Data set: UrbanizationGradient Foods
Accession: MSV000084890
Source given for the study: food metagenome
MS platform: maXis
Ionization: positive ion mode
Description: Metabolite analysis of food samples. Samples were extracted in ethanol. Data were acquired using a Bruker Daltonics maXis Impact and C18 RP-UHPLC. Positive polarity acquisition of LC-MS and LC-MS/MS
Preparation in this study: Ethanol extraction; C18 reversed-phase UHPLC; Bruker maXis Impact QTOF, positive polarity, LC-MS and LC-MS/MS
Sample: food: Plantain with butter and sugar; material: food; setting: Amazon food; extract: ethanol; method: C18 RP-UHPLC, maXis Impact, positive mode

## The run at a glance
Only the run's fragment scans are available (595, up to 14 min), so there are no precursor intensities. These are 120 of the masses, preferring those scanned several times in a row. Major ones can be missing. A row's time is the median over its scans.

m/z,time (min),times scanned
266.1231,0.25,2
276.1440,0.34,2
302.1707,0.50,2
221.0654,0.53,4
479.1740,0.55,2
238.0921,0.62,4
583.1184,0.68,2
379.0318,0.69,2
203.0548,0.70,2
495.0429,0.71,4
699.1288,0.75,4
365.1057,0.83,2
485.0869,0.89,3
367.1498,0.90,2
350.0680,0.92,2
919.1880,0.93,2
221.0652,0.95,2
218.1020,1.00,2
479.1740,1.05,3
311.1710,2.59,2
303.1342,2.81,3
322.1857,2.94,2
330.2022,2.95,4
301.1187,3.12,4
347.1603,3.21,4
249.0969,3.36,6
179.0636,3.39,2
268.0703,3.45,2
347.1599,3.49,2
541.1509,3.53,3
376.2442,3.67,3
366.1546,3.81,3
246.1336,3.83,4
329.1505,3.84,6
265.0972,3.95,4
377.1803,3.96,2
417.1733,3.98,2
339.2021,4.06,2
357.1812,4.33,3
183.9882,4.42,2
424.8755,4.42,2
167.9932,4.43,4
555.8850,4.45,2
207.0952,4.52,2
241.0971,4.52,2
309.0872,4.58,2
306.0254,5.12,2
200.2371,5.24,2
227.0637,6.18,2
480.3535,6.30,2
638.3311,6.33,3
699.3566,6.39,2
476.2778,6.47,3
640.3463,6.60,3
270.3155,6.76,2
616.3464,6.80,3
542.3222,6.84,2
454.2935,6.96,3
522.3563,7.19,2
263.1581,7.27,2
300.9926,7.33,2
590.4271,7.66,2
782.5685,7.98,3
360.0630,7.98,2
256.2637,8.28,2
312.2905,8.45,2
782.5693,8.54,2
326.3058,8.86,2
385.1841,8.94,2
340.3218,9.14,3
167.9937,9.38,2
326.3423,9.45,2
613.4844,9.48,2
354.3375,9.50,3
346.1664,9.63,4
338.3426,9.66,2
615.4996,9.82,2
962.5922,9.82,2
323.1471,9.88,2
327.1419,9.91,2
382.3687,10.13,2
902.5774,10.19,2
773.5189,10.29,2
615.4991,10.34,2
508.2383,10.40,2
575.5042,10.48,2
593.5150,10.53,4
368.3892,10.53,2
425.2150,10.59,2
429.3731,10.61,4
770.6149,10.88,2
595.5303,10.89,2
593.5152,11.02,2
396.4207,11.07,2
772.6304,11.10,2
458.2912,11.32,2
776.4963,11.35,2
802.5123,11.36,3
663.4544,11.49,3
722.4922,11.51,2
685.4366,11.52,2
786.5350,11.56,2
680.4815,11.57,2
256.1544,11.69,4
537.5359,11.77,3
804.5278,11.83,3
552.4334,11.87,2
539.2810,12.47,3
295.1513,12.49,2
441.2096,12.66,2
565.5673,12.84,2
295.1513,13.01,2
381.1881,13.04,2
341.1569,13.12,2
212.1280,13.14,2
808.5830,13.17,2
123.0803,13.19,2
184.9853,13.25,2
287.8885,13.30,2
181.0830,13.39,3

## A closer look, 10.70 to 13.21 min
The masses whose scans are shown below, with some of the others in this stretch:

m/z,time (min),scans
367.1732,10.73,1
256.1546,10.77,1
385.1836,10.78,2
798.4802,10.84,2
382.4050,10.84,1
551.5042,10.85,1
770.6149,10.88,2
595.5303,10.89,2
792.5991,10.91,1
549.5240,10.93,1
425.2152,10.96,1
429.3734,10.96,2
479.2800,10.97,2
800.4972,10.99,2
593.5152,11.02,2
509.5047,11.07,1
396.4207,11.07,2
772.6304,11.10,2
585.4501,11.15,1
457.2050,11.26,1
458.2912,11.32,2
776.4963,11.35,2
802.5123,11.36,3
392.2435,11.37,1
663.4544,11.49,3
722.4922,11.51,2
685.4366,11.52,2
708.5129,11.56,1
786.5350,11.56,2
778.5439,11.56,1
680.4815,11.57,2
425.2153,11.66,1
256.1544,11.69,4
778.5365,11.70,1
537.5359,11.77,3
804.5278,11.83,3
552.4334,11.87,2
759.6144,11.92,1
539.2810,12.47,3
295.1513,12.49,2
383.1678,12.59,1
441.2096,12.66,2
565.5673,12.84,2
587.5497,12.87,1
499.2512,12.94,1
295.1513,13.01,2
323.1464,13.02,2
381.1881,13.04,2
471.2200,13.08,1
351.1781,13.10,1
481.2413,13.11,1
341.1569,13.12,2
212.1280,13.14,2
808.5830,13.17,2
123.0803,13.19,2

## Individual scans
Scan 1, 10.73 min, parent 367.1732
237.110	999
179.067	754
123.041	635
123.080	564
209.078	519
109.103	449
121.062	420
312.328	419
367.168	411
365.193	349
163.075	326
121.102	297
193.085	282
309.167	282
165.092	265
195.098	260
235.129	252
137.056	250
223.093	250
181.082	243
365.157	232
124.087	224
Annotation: Tentative composition C17H28NaO7+. This spectrum alone may not be enough to confirm it.
Assigned peaks:
- 367.168 C17H28NaO7+ (precursor)
- 309.167 C15H26NaO5+ loss of C2H2O2
- 237.110 C11H18NaO4+
- 223.093 C10H16NaO4+
- 209.078 C9H14NaO4+
- 195.098 C9H16NaO3+
- 193.085 C9H14NaO3+
- 179.067 C8H12NaO3+
- 165.092 C10H13O2+
- 163.075 C10H11O2+
- 137.056 C6H10NaO2+
- 123.080 C8H11O+
- 121.102 C9H13+
- 121.062 C6H10NaO+

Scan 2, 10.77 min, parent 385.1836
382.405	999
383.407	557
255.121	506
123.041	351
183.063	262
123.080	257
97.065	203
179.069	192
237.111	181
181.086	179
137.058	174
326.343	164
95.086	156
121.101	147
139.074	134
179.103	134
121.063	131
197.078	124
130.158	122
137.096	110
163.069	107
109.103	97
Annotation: By mass alone: 137.096 C9H13O+, 121.101 C9H13+, 97.065 C6H9O+, 95.086 C7H11+.

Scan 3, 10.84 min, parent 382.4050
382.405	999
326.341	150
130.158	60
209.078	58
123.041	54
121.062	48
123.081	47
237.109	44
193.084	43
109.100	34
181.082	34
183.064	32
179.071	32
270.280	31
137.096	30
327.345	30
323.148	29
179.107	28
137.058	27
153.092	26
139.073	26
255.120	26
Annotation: Tentative composition C25H52NO+.

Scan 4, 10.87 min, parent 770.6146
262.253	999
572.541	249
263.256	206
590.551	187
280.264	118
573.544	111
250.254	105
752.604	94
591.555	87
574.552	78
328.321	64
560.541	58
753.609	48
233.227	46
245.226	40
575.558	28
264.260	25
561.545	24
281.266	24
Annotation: [M+H]+ of HexCer 38:2;O3, C44H83NO9.
Assigned peaks:
- 752.604 C44H82NO8+ loss of H2O
- 590.551 C38H72NO3+
- 572.541 C38H70NO2+
- 560.541 C37H70NO2+
- 328.321 C20H42NO2+
- 280.264 C18H34NO+
- 262.253 C18H32N+
- 250.254 C17H32N+
- 233.227 C17H29+

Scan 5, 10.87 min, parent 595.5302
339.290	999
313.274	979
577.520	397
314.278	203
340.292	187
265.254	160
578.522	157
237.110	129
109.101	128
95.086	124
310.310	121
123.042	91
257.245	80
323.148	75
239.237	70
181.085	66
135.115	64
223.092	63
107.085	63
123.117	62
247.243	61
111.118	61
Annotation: Tentative composition C37H71O5+.
Assigned peaks:
- 577.520 C37H69O4+ loss of H2O
- 339.290 C21H39O3+
- 313.274 C19H37O3+
- 265.254 C18H33O+
- 247.243 C18H31+
- 239.237 C16H31O+
- 181.085 C10H13O3+
- 123.117 C9H15+
- 111.118 C8H15+
- 109.101 C8H13+
- 107.085 C8H11+
- 95.086 C7H11+

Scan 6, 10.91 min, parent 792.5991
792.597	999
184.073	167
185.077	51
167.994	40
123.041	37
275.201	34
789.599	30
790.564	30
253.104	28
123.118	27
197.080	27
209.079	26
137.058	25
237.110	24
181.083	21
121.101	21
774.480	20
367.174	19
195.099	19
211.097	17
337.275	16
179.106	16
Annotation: Appears at about the same time as scan 4, and the two masses fit one molecule, C44H83NO9, as [M+H]+ there and [M+Na]+ here. Without that clue: By mass alone: 123.118 C9H15+, 121.101 C9H13+.

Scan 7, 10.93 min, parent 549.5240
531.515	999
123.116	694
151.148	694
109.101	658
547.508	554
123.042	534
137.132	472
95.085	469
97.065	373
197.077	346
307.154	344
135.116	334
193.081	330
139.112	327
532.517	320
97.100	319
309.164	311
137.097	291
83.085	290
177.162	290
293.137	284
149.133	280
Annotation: Neutral losses: H2O to 531.515. By mass alone: 151.148 C11H19+, 149.133 C11H17+, 137.132 C10H17+, 137.097 C9H13O+, 135.116 C10H15+, 109.101 C8H13+, 95.085 C7H11+, 83.085 C6H11+.

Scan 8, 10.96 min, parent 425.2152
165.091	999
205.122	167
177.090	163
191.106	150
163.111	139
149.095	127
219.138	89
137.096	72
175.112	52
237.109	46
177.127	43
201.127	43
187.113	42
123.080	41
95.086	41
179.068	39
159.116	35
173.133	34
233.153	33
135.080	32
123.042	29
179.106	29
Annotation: Tentative composition C20H34NaO8+. This spectrum alone may not be enough to confirm it.
Assigned peaks:
- 237.109 C11H18NaO4+
- 219.138 C14H19O2+
- 205.122 C13H17O2+
- 201.127 C14H17O+
- 191.106 C12H15O2+
- 177.127 C12H17O+
- 177.090 C11H13O2+
- 175.112 C12H15O+
- 165.091 C10H13O2+
- 163.111 C11H15O+
- 149.095 C10H13O+
- 137.096 C9H13O+
- 123.080 C8H11O+
- 95.086 C7H11+

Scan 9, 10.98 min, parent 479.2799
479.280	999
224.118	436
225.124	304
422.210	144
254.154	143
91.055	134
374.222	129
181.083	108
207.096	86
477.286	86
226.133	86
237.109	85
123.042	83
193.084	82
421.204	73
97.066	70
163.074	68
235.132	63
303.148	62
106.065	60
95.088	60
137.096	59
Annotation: By mass alone: 137.096 C9H13O+, 106.065 C7H8N+, 91.055 C7H7+. Often a marker: 91.055 (benzyl or tropylium); isomers are possible.

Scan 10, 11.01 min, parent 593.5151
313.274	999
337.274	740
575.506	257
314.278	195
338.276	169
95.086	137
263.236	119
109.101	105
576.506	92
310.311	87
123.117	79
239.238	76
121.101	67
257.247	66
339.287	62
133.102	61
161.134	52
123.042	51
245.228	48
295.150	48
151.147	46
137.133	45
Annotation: Tentative composition C37H69O5+.
Assigned peaks:
- 575.506 C37H67O4+ loss of H2O
- 337.274 C21H37O3+
- 313.274 C19H37O3+
- 263.236 C18H31O+
- 257.247 C16H33O2+
- 245.228 C18H29+
- 239.238 C16H31O+
- 151.147 C11H19+
- 137.133 C10H17+
- 133.102 C10H13+
- 123.117 C9H15+
- 121.101 C9H13+
- 109.101 C8H13+
- 95.086 C7H11+

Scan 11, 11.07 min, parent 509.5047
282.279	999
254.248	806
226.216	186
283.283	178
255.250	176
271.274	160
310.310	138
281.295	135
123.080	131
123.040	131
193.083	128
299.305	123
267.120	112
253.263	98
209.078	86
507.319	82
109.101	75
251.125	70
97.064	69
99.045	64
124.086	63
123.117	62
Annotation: C32H65N2O2+; most likely C32H64N2O2 as [M+H]+. No structure assigned.
Possible structures for C32H64N2O2 [M+H]+ (probability):
- 0.50 N-[2-(tetradecanoylamino)ethyl]hexadecanamide, CCCCCCCCCCCCCCCC(=O)NCCNC(=O)CCCCCCCCCCCCC
- 0.50 not listed
Assigned peaks:
- 310.310 C20H40NO+
- 299.305 C18H39N2O+
- 282.279 C18H36NO+
- 281.295 C18H37N2+
- 271.274 C16H35N2O+
- 254.248 C16H32NO+
- 253.263 C16H33N2+
- 226.216 C14H28NO+
- 123.117 C9H15+
- 123.080 C8H11O+
- 109.101 C8H13+
- 99.045 C5H7O2+
- 97.064 C6H9O+

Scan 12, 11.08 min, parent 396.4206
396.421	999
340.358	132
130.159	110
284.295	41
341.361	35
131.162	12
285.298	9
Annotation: C26H54NO+; most likely C26H53NO as [M+H]+. No structure assigned.
Possible structures for C26H53NO [M+H]+ (probability):
- 0.24 N,N-dibutyloctadecanamide, CCCCCCCCCCCCCCCCCC(=O)N(CCCC)CCCC
- 0.21 N,N-bis(2-methylpropyl)octadecanamide, CCCCCCCCCCCCCCCCCC(=O)N(CC(C)C)CC(C)C
- 0.04 N,N-di(butan-2-yl)octadecanamide, CCCCCCCCCCCCCCCCCC(=O)N(C(C)CC)C(C)CC
- 0.51 not listed
Assigned peaks:
- 396.421 C26H54NO+ (precursor)
- 340.358 C22H46NO+ loss of C4H8
- 284.295 C18H38NO+
- 130.159 C8H20N+

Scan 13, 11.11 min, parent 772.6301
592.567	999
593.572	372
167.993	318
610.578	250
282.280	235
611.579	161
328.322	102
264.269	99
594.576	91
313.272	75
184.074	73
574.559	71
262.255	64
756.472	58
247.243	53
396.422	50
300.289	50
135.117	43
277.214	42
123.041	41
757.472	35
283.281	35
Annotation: C44H86NO9+; most likely C44H85NO9 as [M+H]+. No structure assigned.
Assigned peaks:
- 611.579 C42H75O2+
- 610.578 C38H76NO4+
- 592.567 C38H74NO3+
- 574.559 C38H72NO2+
- 396.422 C26H54NO+
- 328.322 C20H42NO2+
- 300.289 C18H38NO2+
- 282.280 C18H36NO+
- 264.269 C18H34N+
- 247.243 C18H31+
- 135.117 C10H15+

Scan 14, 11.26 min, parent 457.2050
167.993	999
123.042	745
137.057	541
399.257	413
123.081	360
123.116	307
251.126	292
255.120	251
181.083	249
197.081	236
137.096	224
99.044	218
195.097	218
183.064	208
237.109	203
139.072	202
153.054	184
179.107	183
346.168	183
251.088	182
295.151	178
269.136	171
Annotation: Tentative composition C20H34NaO10+. This spectrum alone may not be enough to confirm it.
Assigned peaks:
- 295.151 C14H24NaO5+
- 269.136 C12H22NaO5+
- 255.120 C11H20NaO5+
- 251.126 C12H20NaO4+
- 251.088 C11H16NaO5+
- 237.109 C11H18NaO4+
- 197.081 C10H13O4+
- 181.083 C8H14NaO3+
- 179.107 C11H15O2+
- 153.054 C8H9O3+
- 137.096 C9H13O+
- 137.057 C6H10NaO2+
- 123.081 C8H11O+
- 99.044 C5H7O2+

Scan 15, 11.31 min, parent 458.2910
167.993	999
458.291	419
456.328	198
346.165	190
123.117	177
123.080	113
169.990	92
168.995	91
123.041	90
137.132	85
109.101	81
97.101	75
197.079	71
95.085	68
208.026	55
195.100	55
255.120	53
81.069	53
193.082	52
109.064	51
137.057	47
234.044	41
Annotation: By mass alone: 137.132 C10H17+, 123.117 C9H15+, 109.101 C8H13+, 97.101 C7H13+, 95.085 C7H11+, 81.069 C6H9+.

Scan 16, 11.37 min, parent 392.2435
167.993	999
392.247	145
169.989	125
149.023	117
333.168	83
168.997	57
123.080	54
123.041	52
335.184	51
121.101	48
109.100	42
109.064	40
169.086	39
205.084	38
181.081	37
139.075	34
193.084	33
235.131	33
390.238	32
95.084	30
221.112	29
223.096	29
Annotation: Candidate ion formulas, none certain: C22H34NO5+, score 0.58. Under C22H34NO5+: fragment formulas: 335.184 C19H27O5+, 333.168 C19H25O5+, 149.023 C8H5O3+, 123.080 C8H11O+, 121.101 C9H13+, 109.100 C8H13+, 109.064 C7H9O+.

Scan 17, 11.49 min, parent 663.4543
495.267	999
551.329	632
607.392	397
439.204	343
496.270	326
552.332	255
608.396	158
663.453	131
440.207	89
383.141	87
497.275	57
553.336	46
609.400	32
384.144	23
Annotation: [M+H]+ of Tris(2,4-di-tert-butylphenyl)phosphate (C42H63O4P); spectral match. CC(C)(C)c1ccc(OP(=O)(Oc2ccc(C(C)(C)C)cc2C(C)(C)C)Oc2ccc(C(C)(C)C)cc2C(C)(C)C)c(C(C)(C)C)c1.
Assigned peaks:
- 663.453 C42H64O4P+ (precursor)
- 607.392 C38H56O4P+ loss of C4H8
- 551.329 C34H48O4P+
- 495.267 C30H40O4P+
- 439.204 C26H32O4P+
- 383.141 C22H24O4P+

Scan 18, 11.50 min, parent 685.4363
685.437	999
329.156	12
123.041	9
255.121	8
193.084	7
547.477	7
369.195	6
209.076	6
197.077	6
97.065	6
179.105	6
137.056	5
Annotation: Elutes with scan 17, and the two masses fit one molecule, C42H63O4P, as [M+H]+ there and [M+Na]+ here. That would make the ion C42H63NaO4P+.

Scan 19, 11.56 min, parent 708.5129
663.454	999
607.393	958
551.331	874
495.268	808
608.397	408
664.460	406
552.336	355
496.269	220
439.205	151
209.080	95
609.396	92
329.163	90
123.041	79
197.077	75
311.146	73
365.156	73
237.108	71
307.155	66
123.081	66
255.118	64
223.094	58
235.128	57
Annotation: Neutral losses: C2H7N to 663.454. By mass alone: 123.081 C8H11O+.

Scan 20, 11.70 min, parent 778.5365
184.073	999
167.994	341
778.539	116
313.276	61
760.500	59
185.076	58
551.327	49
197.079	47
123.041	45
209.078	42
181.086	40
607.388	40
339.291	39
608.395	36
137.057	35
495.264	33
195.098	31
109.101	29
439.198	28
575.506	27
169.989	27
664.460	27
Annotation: Fragments are those of a phosphatidylcholine. Mass fits PC 36:6, C44H76NO8P, as [M+H]+.
Assigned peaks:
- 778.539 C44H77NO8P+ (precursor)
- 184.073 C5H15NO4P+

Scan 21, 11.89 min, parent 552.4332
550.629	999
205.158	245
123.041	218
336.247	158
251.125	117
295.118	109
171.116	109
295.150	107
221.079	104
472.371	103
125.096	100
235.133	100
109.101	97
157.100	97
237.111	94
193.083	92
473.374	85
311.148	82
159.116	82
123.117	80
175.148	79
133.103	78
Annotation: By mass alone: 171.116 C13H15+, 159.116 C12H15+, 157.100 C12H13+, 125.096 C8H13O+, 123.117 C9H15+, 109.101 C8H13+.

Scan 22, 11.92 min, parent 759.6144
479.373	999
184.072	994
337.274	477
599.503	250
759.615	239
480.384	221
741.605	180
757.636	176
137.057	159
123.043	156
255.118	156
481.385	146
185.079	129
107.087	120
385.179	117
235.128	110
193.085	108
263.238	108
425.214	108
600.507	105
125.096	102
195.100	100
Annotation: Neutral losses: H2O to 741.605. By mass alone: 125.096 C8H13O+.

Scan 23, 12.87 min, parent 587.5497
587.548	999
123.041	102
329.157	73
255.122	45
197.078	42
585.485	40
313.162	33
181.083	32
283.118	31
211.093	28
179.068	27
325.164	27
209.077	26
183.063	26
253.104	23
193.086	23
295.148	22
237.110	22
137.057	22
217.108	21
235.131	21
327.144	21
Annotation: The ion is C36H72N2NaO2+. This ion alone may not settle the call.

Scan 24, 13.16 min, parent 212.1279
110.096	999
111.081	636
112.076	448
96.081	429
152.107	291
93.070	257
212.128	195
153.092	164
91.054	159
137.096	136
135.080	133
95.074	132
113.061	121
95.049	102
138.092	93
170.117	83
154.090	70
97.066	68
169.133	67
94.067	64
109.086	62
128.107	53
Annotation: The ion is C11H18NO3+.
Assigned peaks:
- 212.128 C11H18NO3+ (precursor)
- 170.117 C9H16NO2+ loss of C2H2O
- 153.092 C9H13O2+ loss of C2H5NO
- 152.107 C9H14NO+ loss of C2H4O2
- 138.092 C8H12NO+ loss of C3H6O2
- 137.096 C9H13O+ loss of C2H5NO2
- 135.080 C9H11O+ loss of C2H7NO2
- 128.107 C7H14NO+ loss of C4H4O2
- 113.061 C6H9O2+ loss of C5H9NO
- 112.076 C6H10NO+
- 111.081 C7H11O+
- 110.096 C7H12N+
- 97.066 C6H9O+
- 96.081 C6H10N+
- 95.049 C6H7O+
- 93.070 C7H9+
- 91.054 C7H7+

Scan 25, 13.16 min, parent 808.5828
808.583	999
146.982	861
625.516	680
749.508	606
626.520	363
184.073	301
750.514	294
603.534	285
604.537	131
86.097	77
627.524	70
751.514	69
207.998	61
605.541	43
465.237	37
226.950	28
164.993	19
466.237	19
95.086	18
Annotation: C44H84NNaO8P+; most likely C44H84NO8P as [M+Na]+. No structure assigned.
Assigned peaks:
- 808.583 C44H84NNaO8P+ (precursor)
- 749.508 C41H75NaO8P+ loss of C3H9N
- 465.237 C23H39NaO6P+
- 207.998 C3H8NNaO6P+
- 146.982 C2H5NaO4P+
- 86.097 C5H12N+

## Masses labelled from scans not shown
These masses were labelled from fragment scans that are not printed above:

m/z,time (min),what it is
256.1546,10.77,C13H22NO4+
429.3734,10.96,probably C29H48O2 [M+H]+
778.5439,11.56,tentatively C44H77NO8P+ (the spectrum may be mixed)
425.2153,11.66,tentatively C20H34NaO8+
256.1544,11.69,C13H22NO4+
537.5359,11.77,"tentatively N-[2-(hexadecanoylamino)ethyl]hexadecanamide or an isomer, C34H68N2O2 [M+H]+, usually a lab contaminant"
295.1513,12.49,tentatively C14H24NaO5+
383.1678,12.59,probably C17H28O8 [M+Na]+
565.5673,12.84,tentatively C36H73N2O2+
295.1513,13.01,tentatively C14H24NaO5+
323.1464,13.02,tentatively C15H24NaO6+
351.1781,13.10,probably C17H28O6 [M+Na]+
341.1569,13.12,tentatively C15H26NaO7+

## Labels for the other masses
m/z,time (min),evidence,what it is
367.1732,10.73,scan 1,tentatively C17H28NaO7+
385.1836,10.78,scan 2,unknown
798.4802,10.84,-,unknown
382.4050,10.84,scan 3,tentatively C25H52NO+
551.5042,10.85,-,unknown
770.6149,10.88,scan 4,"HexCer 38:2;O3, C44H83NO9 [M+H]+"
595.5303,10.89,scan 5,tentatively C37H71O5+
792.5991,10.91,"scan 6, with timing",probably [M+Na]+ of the molecule that gives 770.6149 (HexCer 38:2;O3)
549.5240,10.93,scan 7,unknown
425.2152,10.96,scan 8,tentatively C20H34NaO8+
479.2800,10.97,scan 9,unknown
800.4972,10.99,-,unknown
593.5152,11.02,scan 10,tentatively C37H69O5+
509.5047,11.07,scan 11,probably C32H64N2O2 [M+H]+
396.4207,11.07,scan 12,probably C26H53NO [M+H]+
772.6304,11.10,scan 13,probably C44H85NO9 [M+H]+
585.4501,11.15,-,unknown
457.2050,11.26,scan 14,tentatively C20H34NaO10+
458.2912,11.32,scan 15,unknown
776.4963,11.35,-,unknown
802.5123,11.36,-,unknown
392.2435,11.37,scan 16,unknown
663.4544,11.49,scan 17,"putatively Tris(2,4-di-tert-butylphenyl)phosphate, C42H63O4P [M+H]+, usually a lab contaminant"
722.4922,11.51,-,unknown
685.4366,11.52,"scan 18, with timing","probably [M+Na]+ of the molecule that gives 663.4544 (putatively Tris(2,4-di-tert-butylphenyl)phosphate), usually a lab contaminant"
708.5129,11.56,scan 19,unknown
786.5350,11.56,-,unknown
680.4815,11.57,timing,"probably [M+NH4]+ of the molecule that gives 663.4544 (putatively Tris(2,4-di-tert-butylphenyl)phosphate), usually a lab contaminant"
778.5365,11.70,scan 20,"PC 36:6, C44H76NO8P [M+H]+"
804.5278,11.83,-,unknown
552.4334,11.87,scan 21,unknown
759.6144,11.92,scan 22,unknown
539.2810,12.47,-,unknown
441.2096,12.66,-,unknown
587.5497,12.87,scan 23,probably C36H72N2NaO2+
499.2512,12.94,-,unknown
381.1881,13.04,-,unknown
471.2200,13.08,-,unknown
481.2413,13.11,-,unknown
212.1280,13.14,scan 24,C11H18NO3+
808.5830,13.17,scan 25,probably C44H84NO8P [M+Na]+
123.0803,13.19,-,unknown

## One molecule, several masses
- At 10.88 min, 2 masses probably come from one molecule, HexCer 38:2;O3 (C44H83NO9): 770.6149 [M+H]+ and 792.5991 [M+Na]+.
- At 11.49 min, 3 masses probably come from one molecule, putatively Tris(2,4-di-tert-butylphenyl)phosphate (C42H63O4P), usually a lab contaminant: 663.4544 [M+H]+, 685.4366 [M+Na]+ and 680.4815 [M+NH4]+.